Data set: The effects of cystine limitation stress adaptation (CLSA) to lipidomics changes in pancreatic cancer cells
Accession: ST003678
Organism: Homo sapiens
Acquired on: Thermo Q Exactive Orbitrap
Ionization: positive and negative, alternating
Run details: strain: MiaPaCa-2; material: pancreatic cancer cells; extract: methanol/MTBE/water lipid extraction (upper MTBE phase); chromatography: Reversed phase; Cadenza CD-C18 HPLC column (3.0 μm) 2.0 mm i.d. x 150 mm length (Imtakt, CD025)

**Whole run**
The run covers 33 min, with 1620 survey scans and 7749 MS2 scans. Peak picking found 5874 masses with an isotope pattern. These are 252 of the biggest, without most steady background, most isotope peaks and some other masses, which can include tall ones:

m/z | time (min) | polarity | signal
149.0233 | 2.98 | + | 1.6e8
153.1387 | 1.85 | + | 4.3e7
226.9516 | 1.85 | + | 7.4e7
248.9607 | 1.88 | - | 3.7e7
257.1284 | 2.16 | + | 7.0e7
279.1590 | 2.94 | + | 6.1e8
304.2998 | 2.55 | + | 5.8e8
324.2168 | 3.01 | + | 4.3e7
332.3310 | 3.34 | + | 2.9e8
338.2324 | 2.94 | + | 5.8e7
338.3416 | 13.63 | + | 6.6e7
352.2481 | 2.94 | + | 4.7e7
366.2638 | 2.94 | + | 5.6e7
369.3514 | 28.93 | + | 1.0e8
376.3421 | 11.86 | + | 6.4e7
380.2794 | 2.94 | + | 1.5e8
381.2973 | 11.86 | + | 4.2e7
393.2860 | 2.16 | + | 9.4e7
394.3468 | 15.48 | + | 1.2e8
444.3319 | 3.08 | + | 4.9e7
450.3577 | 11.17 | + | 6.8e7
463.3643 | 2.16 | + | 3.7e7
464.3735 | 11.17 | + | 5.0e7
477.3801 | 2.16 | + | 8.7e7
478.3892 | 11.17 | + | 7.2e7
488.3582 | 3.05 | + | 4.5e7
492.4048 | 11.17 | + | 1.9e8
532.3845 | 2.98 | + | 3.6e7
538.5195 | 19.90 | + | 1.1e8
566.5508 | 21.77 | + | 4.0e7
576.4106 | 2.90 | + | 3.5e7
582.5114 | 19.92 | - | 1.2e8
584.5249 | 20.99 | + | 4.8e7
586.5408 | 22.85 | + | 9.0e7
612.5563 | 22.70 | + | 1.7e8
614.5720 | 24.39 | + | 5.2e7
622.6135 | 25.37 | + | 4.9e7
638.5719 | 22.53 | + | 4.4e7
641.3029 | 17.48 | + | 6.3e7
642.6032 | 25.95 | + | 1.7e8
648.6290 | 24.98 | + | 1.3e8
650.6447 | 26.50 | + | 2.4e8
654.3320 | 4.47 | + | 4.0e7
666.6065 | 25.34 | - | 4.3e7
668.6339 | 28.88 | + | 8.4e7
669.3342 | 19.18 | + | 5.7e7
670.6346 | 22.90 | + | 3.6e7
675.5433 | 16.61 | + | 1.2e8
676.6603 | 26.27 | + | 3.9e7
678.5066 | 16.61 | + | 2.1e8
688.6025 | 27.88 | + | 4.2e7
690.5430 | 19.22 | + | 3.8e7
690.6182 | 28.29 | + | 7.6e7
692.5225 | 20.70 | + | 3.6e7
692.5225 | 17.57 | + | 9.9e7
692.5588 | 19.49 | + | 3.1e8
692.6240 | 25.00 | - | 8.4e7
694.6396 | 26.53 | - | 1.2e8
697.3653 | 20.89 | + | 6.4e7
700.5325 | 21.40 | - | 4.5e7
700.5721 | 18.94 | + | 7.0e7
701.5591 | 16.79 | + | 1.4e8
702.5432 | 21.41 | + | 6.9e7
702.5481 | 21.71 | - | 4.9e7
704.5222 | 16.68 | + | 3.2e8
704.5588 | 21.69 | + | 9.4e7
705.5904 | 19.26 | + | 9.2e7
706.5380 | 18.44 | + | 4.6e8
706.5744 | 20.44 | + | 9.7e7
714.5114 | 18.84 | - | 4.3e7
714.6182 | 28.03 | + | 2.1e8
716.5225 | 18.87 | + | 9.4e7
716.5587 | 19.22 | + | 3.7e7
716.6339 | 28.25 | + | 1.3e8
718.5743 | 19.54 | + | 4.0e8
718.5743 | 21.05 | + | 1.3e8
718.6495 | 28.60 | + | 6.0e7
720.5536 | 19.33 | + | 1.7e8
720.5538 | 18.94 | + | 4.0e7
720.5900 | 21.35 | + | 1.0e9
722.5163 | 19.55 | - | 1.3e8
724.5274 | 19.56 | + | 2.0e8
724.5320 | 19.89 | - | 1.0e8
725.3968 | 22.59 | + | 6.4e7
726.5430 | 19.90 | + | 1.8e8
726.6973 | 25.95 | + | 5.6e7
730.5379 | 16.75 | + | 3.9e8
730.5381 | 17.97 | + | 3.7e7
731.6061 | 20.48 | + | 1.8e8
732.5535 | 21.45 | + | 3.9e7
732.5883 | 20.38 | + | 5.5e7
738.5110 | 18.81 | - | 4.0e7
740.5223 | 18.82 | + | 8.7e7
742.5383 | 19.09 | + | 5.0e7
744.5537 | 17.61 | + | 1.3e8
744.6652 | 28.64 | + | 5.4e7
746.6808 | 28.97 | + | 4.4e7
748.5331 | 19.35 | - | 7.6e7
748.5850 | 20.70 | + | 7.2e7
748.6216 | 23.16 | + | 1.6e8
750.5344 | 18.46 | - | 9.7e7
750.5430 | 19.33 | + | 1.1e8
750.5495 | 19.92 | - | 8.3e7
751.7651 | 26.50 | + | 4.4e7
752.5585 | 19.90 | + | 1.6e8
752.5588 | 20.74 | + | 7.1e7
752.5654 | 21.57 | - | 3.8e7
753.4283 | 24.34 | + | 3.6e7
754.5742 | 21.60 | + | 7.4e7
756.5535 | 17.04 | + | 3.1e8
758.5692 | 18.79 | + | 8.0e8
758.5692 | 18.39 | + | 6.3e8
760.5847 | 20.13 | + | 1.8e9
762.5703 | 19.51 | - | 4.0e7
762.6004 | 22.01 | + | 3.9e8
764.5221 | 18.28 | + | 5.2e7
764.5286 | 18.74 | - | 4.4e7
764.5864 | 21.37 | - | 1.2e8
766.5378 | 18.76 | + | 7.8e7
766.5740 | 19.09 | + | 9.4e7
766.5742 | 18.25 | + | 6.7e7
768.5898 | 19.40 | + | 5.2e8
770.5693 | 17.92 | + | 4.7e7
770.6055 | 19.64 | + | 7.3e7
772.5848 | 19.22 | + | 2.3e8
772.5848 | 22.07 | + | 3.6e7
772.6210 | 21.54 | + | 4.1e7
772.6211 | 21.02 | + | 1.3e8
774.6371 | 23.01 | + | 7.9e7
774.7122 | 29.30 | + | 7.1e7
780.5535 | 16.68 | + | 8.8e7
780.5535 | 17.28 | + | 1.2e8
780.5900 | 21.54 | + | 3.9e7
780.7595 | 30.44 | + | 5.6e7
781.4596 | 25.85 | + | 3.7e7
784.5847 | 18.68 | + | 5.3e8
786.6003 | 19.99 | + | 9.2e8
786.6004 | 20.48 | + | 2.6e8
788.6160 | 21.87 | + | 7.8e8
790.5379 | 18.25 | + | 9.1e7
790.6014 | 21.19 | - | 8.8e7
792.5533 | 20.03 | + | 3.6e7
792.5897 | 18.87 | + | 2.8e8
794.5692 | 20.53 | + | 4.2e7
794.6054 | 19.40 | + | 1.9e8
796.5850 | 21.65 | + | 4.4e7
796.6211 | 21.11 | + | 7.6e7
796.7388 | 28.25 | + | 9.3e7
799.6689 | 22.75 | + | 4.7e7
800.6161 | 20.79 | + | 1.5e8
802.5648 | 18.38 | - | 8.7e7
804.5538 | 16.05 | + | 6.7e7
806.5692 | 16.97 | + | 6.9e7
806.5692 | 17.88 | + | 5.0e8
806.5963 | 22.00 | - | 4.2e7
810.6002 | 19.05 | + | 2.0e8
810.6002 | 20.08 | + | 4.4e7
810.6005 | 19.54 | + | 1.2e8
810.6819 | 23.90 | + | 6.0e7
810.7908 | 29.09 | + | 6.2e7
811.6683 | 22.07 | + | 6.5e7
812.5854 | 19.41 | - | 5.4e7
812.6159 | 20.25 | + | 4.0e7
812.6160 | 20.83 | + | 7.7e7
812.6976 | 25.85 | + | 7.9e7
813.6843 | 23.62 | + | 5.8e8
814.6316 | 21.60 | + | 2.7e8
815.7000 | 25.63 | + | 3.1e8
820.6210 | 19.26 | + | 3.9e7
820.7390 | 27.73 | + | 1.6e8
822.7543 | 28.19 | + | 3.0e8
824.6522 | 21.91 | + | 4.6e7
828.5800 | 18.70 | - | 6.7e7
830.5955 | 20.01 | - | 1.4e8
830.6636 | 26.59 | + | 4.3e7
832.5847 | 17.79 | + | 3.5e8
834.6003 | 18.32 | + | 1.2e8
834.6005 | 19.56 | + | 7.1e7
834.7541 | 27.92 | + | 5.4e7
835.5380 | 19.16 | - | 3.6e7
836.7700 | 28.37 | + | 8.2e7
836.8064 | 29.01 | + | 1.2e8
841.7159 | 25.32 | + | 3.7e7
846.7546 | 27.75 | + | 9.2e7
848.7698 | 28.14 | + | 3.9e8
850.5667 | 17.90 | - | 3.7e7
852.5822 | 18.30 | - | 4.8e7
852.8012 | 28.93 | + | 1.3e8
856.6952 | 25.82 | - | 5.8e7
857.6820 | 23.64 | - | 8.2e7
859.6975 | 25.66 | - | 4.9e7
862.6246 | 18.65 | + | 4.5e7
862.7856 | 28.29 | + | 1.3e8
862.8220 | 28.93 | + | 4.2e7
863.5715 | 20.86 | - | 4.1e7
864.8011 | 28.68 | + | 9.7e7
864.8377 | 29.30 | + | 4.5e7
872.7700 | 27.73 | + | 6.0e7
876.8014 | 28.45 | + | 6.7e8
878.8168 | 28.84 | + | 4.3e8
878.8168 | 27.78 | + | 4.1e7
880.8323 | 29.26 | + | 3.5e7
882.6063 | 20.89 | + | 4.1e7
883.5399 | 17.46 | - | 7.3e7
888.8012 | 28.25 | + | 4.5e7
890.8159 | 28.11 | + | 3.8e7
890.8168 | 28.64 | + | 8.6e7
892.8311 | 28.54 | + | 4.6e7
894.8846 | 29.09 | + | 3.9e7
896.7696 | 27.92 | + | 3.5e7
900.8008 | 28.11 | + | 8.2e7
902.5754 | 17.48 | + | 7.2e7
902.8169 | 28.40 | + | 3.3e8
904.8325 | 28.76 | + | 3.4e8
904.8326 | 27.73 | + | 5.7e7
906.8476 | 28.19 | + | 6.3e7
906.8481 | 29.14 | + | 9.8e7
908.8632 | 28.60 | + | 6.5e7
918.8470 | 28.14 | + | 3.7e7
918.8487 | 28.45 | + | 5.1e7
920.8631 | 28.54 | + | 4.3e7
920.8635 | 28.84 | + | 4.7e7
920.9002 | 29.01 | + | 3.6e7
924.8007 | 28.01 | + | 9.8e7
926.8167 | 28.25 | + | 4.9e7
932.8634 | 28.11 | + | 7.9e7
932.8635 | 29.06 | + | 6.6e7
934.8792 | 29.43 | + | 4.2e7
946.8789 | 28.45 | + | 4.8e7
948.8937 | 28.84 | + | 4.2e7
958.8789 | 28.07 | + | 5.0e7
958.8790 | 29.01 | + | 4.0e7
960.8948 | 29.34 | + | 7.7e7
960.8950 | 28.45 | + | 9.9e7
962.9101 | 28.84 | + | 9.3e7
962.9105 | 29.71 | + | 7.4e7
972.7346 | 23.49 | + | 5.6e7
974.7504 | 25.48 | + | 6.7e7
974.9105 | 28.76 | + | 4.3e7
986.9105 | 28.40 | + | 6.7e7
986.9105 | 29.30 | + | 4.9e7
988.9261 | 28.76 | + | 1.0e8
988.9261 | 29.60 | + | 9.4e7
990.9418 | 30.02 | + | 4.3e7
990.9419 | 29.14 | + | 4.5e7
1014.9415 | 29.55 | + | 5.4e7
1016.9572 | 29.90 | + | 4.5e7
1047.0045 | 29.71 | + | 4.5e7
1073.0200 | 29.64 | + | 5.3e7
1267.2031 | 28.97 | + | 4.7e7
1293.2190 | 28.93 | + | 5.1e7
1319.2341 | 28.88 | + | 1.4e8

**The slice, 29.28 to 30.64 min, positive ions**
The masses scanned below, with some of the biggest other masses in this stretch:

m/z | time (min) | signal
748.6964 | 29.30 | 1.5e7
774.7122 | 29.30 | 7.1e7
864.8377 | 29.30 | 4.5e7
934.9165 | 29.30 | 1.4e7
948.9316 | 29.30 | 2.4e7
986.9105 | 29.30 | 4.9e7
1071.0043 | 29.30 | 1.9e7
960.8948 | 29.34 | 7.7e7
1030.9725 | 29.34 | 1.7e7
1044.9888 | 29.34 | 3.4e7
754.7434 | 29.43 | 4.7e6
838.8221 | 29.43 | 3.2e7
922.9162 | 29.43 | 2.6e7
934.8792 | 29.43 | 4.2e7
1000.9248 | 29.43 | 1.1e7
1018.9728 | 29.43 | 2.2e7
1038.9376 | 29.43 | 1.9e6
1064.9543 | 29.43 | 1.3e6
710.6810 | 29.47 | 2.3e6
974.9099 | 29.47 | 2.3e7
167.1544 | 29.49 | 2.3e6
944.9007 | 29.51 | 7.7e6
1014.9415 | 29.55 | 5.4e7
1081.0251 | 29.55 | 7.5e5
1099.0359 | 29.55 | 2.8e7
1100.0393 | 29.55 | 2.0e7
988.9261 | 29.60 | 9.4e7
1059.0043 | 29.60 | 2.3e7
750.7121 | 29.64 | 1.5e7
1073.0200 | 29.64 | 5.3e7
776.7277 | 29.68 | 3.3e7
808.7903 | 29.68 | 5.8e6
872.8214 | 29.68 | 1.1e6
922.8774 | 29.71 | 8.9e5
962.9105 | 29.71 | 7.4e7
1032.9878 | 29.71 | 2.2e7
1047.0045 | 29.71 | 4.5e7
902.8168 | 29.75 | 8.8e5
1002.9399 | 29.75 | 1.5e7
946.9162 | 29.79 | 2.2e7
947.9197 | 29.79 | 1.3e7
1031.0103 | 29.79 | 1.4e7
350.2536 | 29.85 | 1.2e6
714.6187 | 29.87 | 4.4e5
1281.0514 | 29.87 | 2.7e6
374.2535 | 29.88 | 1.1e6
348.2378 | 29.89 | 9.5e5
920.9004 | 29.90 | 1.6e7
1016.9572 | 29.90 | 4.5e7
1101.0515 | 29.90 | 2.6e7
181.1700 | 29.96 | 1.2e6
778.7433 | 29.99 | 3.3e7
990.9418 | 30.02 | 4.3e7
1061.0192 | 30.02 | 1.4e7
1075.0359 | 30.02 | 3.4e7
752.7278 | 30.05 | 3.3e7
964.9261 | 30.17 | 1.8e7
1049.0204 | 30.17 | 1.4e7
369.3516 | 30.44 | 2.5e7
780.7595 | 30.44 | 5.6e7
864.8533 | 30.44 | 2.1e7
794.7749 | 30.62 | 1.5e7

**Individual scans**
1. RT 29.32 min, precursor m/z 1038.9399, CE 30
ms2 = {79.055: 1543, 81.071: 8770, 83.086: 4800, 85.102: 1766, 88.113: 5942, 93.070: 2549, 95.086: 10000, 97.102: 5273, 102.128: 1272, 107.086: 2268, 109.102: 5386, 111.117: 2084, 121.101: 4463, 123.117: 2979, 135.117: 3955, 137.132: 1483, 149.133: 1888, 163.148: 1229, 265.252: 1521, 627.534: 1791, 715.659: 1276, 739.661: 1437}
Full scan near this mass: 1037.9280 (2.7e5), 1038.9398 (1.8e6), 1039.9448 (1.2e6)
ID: Ion formula probably C67H124NO6+. Estimated probability 0.85.
Peaks: 739.661 = C49H87O4+ | 715.659 = C47H87O4+ | 627.534 = C41H71O4+ | 265.252 = C18H33O+ | 163.148 = C12H19+ | 149.133 = C11H17+ | 137.132 = C10H17+ | 135.117 = C10H15+ | 123.117 = C9H15+ | 121.101 = C9H13+ | 111.117 = C8H15+ | 109.102 = C8H13+ | 107.086 = C8H11+ | 97.102 = C7H13+ | 95.086 = C7H11+ | 93.070 = C7H9+ | 85.102 = C6H13+ | 83.086 = C6H11+ | 81.071 = C6H9+ | 79.055 = C6H7+

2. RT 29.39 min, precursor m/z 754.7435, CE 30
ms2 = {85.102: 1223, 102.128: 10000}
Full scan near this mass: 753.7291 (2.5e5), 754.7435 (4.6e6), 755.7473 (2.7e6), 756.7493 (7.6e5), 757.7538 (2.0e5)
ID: Ion formula probably C51H96NO2+. Estimated probability 0.88.
Peaks: 85.102 = C6H13+

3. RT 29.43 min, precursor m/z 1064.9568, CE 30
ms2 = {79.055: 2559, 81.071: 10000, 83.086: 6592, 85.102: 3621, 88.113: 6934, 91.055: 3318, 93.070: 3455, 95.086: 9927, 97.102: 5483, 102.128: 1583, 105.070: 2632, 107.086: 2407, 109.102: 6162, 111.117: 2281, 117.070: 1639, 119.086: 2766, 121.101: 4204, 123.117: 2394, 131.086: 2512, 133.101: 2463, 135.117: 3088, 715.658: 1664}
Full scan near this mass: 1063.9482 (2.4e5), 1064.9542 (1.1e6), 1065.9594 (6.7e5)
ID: Ion formula probably C69H126NO6+. This scan alone may not settle the call. Estimated probability 0.89.
Peaks: 715.658 = C47H87O4+ | 135.117 = C10H15+ | 133.101 = C10H13+ | 131.086 = C10H11+ | 123.117 = C9H15+ | 121.101 = C9H13+ | 119.086 = C9H11+ | 117.070 = C9H9+ | 111.117 = C8H15+ | 109.102 = C8H13+ | 107.086 = C8H11+ | 105.070 = C8H9+ | 97.102 = C7H13+ | 95.086 = C7H11+ | 93.070 = C7H9+ | 91.055 = C7H7+ | 85.102 = C6H13+ | 83.086 = C6H11+ | 81.071 = C6H9+ | 79.055 = C6H7+

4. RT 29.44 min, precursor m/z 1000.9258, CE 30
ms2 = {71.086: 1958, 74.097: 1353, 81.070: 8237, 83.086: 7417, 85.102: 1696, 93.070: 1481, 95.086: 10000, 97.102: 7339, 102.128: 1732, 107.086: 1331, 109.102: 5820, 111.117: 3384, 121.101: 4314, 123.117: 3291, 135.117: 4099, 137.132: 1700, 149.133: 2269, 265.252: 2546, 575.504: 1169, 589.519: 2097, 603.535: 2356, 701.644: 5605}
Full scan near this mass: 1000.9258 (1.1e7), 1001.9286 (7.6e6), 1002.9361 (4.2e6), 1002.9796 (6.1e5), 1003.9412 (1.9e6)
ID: Composition C64H122NO6+; not identified further. Estimated probability 0.99.
Peaks: 701.644 = C46H85O4+ | 603.535 = C39H71O4+ | 589.519 = C38H69O4+ | 575.504 = C37H67O4+ | 265.252 = C18H33O+ | 149.133 = C11H17+ | 137.132 = C10H17+ | 135.117 = C10H15+ | 123.117 = C9H15+ | 121.101 = C9H13+ | 111.117 = C8H15+ | 109.102 = C8H13+ | 107.086 = C8H11+ | 97.102 = C7H13+ | 95.086 = C7H11+ | 93.070 = C7H9+ | 85.102 = C6H13+ | 83.086 = C6H11+ | 81.070 = C6H9+ | 71.086 = C5H11+

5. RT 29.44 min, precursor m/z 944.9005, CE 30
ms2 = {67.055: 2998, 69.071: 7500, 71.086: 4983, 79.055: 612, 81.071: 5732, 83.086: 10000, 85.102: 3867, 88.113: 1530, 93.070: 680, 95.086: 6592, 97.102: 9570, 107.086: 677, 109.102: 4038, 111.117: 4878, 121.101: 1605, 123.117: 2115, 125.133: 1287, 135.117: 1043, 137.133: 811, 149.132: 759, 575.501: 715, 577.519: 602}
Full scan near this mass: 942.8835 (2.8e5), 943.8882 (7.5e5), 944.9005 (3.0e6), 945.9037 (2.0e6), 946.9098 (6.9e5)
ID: Ion formula probably C61H118NO5+.
Peaks: 577.519 = C37H69O4+ | 575.501 = C37H67O4+ | 149.132 = C11H17+ | 137.133 = C10H17+ | 135.117 = C10H15+ | 125.133 = C9H17+ | 123.117 = C9H15+ | 121.101 = C9H13+ | 111.117 = C8H15+ | 109.102 = C8H13+ | 107.086 = C8H11+ | 97.102 = C7H13+ | 95.086 = C7H11+ | 93.070 = C7H9+ | 85.102 = C6H13+ | 83.086 = C6H11+ | 81.071 = C6H9+ | 79.055 = C6H7+ | 71.086 = C5H11+ | 69.071 = C5H9+ | 67.055 = C5H7+

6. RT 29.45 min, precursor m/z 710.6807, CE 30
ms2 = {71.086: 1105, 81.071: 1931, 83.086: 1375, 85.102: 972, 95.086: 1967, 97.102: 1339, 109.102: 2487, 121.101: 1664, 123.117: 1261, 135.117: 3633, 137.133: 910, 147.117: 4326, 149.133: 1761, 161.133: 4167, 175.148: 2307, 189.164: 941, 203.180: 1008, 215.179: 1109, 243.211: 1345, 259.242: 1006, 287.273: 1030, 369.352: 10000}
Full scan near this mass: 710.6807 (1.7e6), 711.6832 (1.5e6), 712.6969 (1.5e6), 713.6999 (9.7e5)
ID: Level 3: CE 21:1 | C48H84O2 | [M+NH4]+.
Peaks: 369.352 = C27H45+ | 287.273 = C21H35+ | 259.242 = C19H31+ | 243.211 = C18H27+ | 215.179 = C16H23+ | 203.180 = C15H23+ | 189.164 = C14H21+ | 175.148 = C13H19+ | 161.133 = C12H17+ | 149.133 = C11H17+ | 147.117 = C11H15+ | 137.133 = C10H17+ | 135.117 = C10H15+ | 123.117 = C9H15+ | 121.101 = C9H13+ | 109.102 = C8H13+ | 97.102 = C7H13+ | 95.086 = C7H11+ | 85.102 = C6H13+ | 83.086 = C6H11+ | 81.071 = C6H9+ | 71.086 = C5H11+

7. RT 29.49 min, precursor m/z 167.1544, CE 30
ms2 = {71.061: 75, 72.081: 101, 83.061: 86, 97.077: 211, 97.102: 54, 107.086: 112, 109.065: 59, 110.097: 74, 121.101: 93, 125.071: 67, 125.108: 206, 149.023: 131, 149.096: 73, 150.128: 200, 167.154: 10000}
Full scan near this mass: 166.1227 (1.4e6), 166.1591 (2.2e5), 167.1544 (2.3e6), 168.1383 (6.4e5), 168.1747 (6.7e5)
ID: Composition C10H19N2+; not identified further. Estimated probability 0.94.
Peaks: 167.154 = precursor | 150.128 = C10H16N+ loss of NH3 | 125.108 = C7H13N2+ loss of C3H6 | 121.101 = C9H13+ loss of CH6N2 | 110.097 = C7H12N+ loss of C3H7N | 107.086 = C8H11+ loss of C2H8N2 | 97.102 = C7H13+ loss of C3H6N2 | 97.077 = C5H9N2+ loss of C5H10 | 83.061 = C4H7N2+ loss of C6H12 | 72.081 = C4H10N+ loss of C6H9N | 71.061 = C3H7N2+ loss of C7H12

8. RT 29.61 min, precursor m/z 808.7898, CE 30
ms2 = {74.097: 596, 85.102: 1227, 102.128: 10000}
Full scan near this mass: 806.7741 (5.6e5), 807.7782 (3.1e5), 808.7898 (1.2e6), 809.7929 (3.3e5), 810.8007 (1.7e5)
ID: Fragments with one fitting formula: 102.128 C6H16N+, 85.102 C6H13+, 74.097 C4H12N+.

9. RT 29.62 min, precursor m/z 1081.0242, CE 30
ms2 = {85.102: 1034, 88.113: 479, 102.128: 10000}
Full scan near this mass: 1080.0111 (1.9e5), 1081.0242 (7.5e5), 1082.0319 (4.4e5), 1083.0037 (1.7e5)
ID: Fragments with one fitting formula: 102.128 C6H16N+, 85.102 C6H13+.

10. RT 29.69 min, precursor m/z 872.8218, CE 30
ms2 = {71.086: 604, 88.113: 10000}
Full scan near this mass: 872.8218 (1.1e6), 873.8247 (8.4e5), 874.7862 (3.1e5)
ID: Fragments with one fitting formula: 88.113 C5H14N+, 71.086 C5H11+.

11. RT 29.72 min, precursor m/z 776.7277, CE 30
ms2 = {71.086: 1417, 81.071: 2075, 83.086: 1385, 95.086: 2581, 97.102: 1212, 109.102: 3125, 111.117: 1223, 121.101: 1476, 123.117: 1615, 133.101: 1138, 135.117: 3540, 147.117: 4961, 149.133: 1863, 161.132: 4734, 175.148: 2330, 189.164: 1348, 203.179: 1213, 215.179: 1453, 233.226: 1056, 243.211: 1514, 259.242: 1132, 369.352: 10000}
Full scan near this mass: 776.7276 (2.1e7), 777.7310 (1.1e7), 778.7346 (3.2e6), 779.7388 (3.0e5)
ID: A weak lead: CE 26:3, C53H90O2, [M+NH4]+. Estimated probability 0.63.
Peaks: 369.352 = C27H45+ | 259.242 = C19H31+ | 243.211 = C18H27+ | 233.226 = C17H29+ | 215.179 = C16H23+ | 203.179 = C15H23+ | 189.164 = C14H21+ | 175.148 = C13H19+ | 161.132 = C12H17+ | 149.133 = C11H17+ | 147.117 = C11H15+ | 135.117 = C10H15+ | 133.101 = C10H13+ | 123.117 = C9H15+ | 121.101 = C9H13+ | 111.117 = C8H15+ | 109.102 = C8H13+ | 97.102 = C7H13+ | 95.086 = C7H11+ | 83.086 = C6H11+ | 81.071 = C6H9+ | 71.086 = C5H11+

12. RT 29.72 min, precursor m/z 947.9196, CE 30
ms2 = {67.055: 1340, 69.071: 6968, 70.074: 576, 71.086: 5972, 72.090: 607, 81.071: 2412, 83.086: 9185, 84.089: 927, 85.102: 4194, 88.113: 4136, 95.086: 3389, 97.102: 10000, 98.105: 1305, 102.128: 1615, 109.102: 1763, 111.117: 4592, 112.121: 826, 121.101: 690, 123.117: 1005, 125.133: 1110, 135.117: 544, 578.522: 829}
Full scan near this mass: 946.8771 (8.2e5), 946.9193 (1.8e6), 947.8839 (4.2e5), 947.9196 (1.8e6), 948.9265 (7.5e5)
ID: Fragments with one fitting formula: 135.117 C10H15+, 125.133 C9H17+, 123.117 C9H15+, 121.101 C9H13+, 111.117 C8H15+, 109.102 C8H13+, 102.128 C6H16N+, 97.102 C7H13+, 95.086 C7H11+, 88.113 C5H14N+, 85.102 C6H13+, 83.086 C6H11+, 81.071 C6H9+, 71.086 C5H11+, 69.071 C5H9+, 67.055 C5H7+.

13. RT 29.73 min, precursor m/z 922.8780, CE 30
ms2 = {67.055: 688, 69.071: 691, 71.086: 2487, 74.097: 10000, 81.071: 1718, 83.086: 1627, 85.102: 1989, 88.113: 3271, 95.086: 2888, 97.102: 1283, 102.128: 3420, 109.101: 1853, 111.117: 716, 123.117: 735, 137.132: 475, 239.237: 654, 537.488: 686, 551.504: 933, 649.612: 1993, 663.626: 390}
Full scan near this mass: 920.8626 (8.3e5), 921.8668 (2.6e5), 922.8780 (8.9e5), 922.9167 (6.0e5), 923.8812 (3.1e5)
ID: Composition C58H116NO6+; not identified further. This scan alone may not settle the call. Estimated probability 0.94.
Peaks: 649.612 = C42H81O4+ | 551.504 = C35H67O4+ | 537.488 = C34H65O4+ | 239.237 = C16H31O+ | 137.132 = C10H17+ | 123.117 = C9H15+ | 111.117 = C8H15+ | 109.101 = C8H13+ | 97.102 = C7H13+ | 95.086 = C7H11+ | 85.102 = C6H13+ | 83.086 = C6H11+ | 81.071 = C6H9+ | 71.086 = C5H11+ | 69.071 = C5H9+ | 67.055 = C5H7+

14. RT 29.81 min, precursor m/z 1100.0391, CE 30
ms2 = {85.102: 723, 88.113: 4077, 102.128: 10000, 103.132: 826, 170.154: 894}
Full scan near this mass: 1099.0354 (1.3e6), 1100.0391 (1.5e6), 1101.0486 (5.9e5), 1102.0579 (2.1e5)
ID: Fragments with one fitting formula: 170.154 C10H20NO+, 102.128 C6H16N+, 88.113 C5H14N+, 85.102 C6H13+.

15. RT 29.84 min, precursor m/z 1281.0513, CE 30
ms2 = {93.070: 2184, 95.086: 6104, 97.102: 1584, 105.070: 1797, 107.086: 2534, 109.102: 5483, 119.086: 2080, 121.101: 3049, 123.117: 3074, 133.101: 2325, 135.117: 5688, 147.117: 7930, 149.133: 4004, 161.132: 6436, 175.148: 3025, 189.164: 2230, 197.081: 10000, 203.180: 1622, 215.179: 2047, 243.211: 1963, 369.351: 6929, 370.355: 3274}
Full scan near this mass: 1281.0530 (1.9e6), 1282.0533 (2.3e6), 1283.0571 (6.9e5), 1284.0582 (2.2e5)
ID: Fragments with one fitting formula: 161.132 C12H17+, 149.133 C11H17+, 147.117 C11H15+, 135.117 C10H15+, 133.101 C10H13+, 123.117 C9H15+, 121.101 C9H13+, 119.086 C9H11+, 109.102 C8H13+, 107.086 C8H11+, 105.070 C8H9+, 97.102 C7H13+, 95.086 C7H11+, 93.070 C7H9+.

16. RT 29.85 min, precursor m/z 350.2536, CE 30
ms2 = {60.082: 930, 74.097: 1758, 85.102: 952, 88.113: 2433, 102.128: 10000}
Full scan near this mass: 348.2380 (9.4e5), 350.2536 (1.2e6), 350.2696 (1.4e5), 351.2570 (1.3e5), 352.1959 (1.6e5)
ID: Ion formula probably C17H36NO6+. Estimated probability 0.73.
Peaks: 85.102 = C6H13+

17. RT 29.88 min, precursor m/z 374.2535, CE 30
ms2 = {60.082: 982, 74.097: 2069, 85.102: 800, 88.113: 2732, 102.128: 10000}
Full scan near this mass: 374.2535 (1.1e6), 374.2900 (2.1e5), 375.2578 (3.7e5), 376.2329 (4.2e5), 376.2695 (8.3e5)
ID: Ion formula probably C19H36NO6+. Estimated probability 0.62.
Peaks: 102.128 = C6H16N+ | 88.113 = C5H14N+ | 85.102 = C6H13+ | 74.097 = C4H12N+ | 60.082 = C3H10N+

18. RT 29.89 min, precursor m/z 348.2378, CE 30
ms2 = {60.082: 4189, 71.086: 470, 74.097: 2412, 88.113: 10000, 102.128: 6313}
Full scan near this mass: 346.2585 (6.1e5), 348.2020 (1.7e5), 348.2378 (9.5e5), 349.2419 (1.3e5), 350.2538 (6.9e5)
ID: Ion formula probably C17H34NO6+. Estimated probability 0.85.
Peaks: 71.086 = C5H11+

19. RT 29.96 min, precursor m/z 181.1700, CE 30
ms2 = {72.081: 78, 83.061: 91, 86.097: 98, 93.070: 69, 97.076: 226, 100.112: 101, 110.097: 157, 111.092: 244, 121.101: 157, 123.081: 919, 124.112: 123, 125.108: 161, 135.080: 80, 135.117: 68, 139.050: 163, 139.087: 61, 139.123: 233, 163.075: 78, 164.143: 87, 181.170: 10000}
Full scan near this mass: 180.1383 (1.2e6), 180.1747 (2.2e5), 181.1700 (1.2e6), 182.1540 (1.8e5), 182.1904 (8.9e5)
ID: Ion formula probably C11H21N2+. The call may need more than this one scan. Estimated probability 0.78.
Peaks: 181.170 = precursor | 164.143 = C11H18N+ loss of NH3 | 139.123 = C8H15N2+ loss of C3H6 | 135.117 = C10H15+ loss of CH6N2 | 125.108 = C7H13N2+ loss of C4H8 | 124.112 = C8H14N+ loss of C3H7N | 121.101 = C9H13+ loss of C2H8N2 | 111.092 = C6H11N2+ loss of C5H10 | 110.097 = C7H12N+ loss of C4H9N | 100.112 = C6H14N+ loss of C5H7N | 97.076 = C5H9N2+ loss of C6H12 | 93.070 = C7H9+ loss of C4H12N2 | 86.097 = C5H12N+ loss of C6H9N | 83.061 = C4H7N2+ loss of C7H14 | 72.081 = C4H10N+

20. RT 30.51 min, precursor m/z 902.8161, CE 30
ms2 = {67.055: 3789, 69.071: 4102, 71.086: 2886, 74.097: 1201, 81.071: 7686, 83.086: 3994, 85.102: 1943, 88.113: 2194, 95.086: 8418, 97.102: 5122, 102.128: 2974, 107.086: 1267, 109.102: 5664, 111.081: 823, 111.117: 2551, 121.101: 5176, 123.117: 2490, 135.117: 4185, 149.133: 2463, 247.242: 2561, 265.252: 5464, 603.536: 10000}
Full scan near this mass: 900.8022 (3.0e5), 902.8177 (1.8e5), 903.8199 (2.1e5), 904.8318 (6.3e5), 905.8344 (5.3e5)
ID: Composition C57H108NO6+; not identified further. Estimated probability 1.00. Likely class: Glycerolipids.
Peaks: 603.536 = C39H71O4+ | 265.252 = C18H33O+ | 247.242 = C18H31+ | 149.133 = C11H17+ | 135.117 = C10H15+ | 123.117 = C9H15+ | 121.101 = C9H13+ | 111.117 = C8H15+ | 111.081 = C7H11O+ | 109.102 = C8H13+ | 107.086 = C8H11+ | 97.102 = C7H13+ | 95.086 = C7H11+ | 85.102 = C6H13+ | 83.086 = C6H11+ | 81.071 = C6H9+ | 71.086 = C5H11+ | 69.071 = C5H9+ | 67.055 = C5H7+

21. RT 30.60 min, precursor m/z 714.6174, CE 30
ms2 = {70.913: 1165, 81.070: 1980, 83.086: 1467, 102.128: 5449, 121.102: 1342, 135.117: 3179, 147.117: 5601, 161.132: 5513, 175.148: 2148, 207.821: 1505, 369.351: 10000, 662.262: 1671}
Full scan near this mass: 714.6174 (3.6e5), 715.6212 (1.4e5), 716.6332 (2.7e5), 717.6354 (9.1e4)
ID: Composition C49H80NO2+; not identified further. Estimated probability 0.98.
Peaks: 369.351 = C27H45+ | 175.148 = C13H19+ | 161.132 = C12H17+ | 147.117 = C11H15+ | 135.117 = C10H15+ | 121.102 = C9H13+ | 83.086 = C6H11+ | 81.070 = C6H9+

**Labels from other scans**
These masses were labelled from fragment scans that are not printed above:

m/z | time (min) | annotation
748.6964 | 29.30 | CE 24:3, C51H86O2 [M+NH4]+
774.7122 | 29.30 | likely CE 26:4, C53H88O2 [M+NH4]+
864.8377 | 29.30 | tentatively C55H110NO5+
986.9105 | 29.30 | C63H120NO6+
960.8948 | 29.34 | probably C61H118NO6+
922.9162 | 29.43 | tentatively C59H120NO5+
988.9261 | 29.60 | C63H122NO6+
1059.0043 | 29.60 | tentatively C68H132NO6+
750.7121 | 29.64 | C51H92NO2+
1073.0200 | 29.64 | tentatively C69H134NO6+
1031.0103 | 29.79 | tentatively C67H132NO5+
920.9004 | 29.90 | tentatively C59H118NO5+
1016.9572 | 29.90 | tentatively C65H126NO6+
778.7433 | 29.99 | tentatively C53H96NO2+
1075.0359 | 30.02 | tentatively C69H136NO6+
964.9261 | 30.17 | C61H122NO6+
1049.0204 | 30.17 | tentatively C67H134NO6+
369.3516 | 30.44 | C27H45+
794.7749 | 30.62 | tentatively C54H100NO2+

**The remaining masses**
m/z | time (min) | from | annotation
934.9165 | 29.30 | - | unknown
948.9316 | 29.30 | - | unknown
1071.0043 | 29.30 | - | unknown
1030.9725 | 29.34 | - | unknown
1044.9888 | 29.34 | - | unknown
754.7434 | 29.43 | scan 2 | tentatively C51H96NO2+
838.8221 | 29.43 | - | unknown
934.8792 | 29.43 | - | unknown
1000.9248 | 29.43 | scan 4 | C64H122NO6+
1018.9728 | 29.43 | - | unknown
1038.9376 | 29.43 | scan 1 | tentatively C67H124NO6+
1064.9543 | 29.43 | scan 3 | tentatively C69H126NO6+
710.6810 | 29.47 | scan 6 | CE 21:1, C48H84O2 [M+NH4]+
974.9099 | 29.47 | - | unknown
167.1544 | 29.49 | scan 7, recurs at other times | C10H19N2+ (perhaps background, or a peak's tail)
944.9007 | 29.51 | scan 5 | tentatively C61H118NO5+
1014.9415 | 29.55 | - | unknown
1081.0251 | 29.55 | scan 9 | unknown
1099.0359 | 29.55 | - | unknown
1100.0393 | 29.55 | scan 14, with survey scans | probably an isotope peak of 1099.0359
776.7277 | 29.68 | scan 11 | tentatively CE 26:3, C53H90O2 [M+NH4]+
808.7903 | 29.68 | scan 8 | unknown
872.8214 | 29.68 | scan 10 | unknown
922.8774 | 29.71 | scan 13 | probably C58H116NO6+
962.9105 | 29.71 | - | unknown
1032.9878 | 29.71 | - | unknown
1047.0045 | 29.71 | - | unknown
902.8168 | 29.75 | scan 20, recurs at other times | C57H108NO6+ (perhaps background, or a peak's tail)
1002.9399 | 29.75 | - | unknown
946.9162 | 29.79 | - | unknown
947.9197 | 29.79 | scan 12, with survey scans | probably an isotope peak of 946.9162
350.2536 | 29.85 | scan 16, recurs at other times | tentatively C17H36NO6+ (perhaps background, or a peak's tail)
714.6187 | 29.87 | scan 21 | C49H80NO2+
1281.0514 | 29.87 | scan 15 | unknown
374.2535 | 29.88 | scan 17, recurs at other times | tentatively C19H36NO6+ (perhaps background, or a peak's tail)
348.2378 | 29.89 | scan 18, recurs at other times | tentatively C17H34NO6+ (perhaps background, or a peak's tail)
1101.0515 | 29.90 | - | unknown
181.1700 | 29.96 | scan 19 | tentatively C11H21N2+
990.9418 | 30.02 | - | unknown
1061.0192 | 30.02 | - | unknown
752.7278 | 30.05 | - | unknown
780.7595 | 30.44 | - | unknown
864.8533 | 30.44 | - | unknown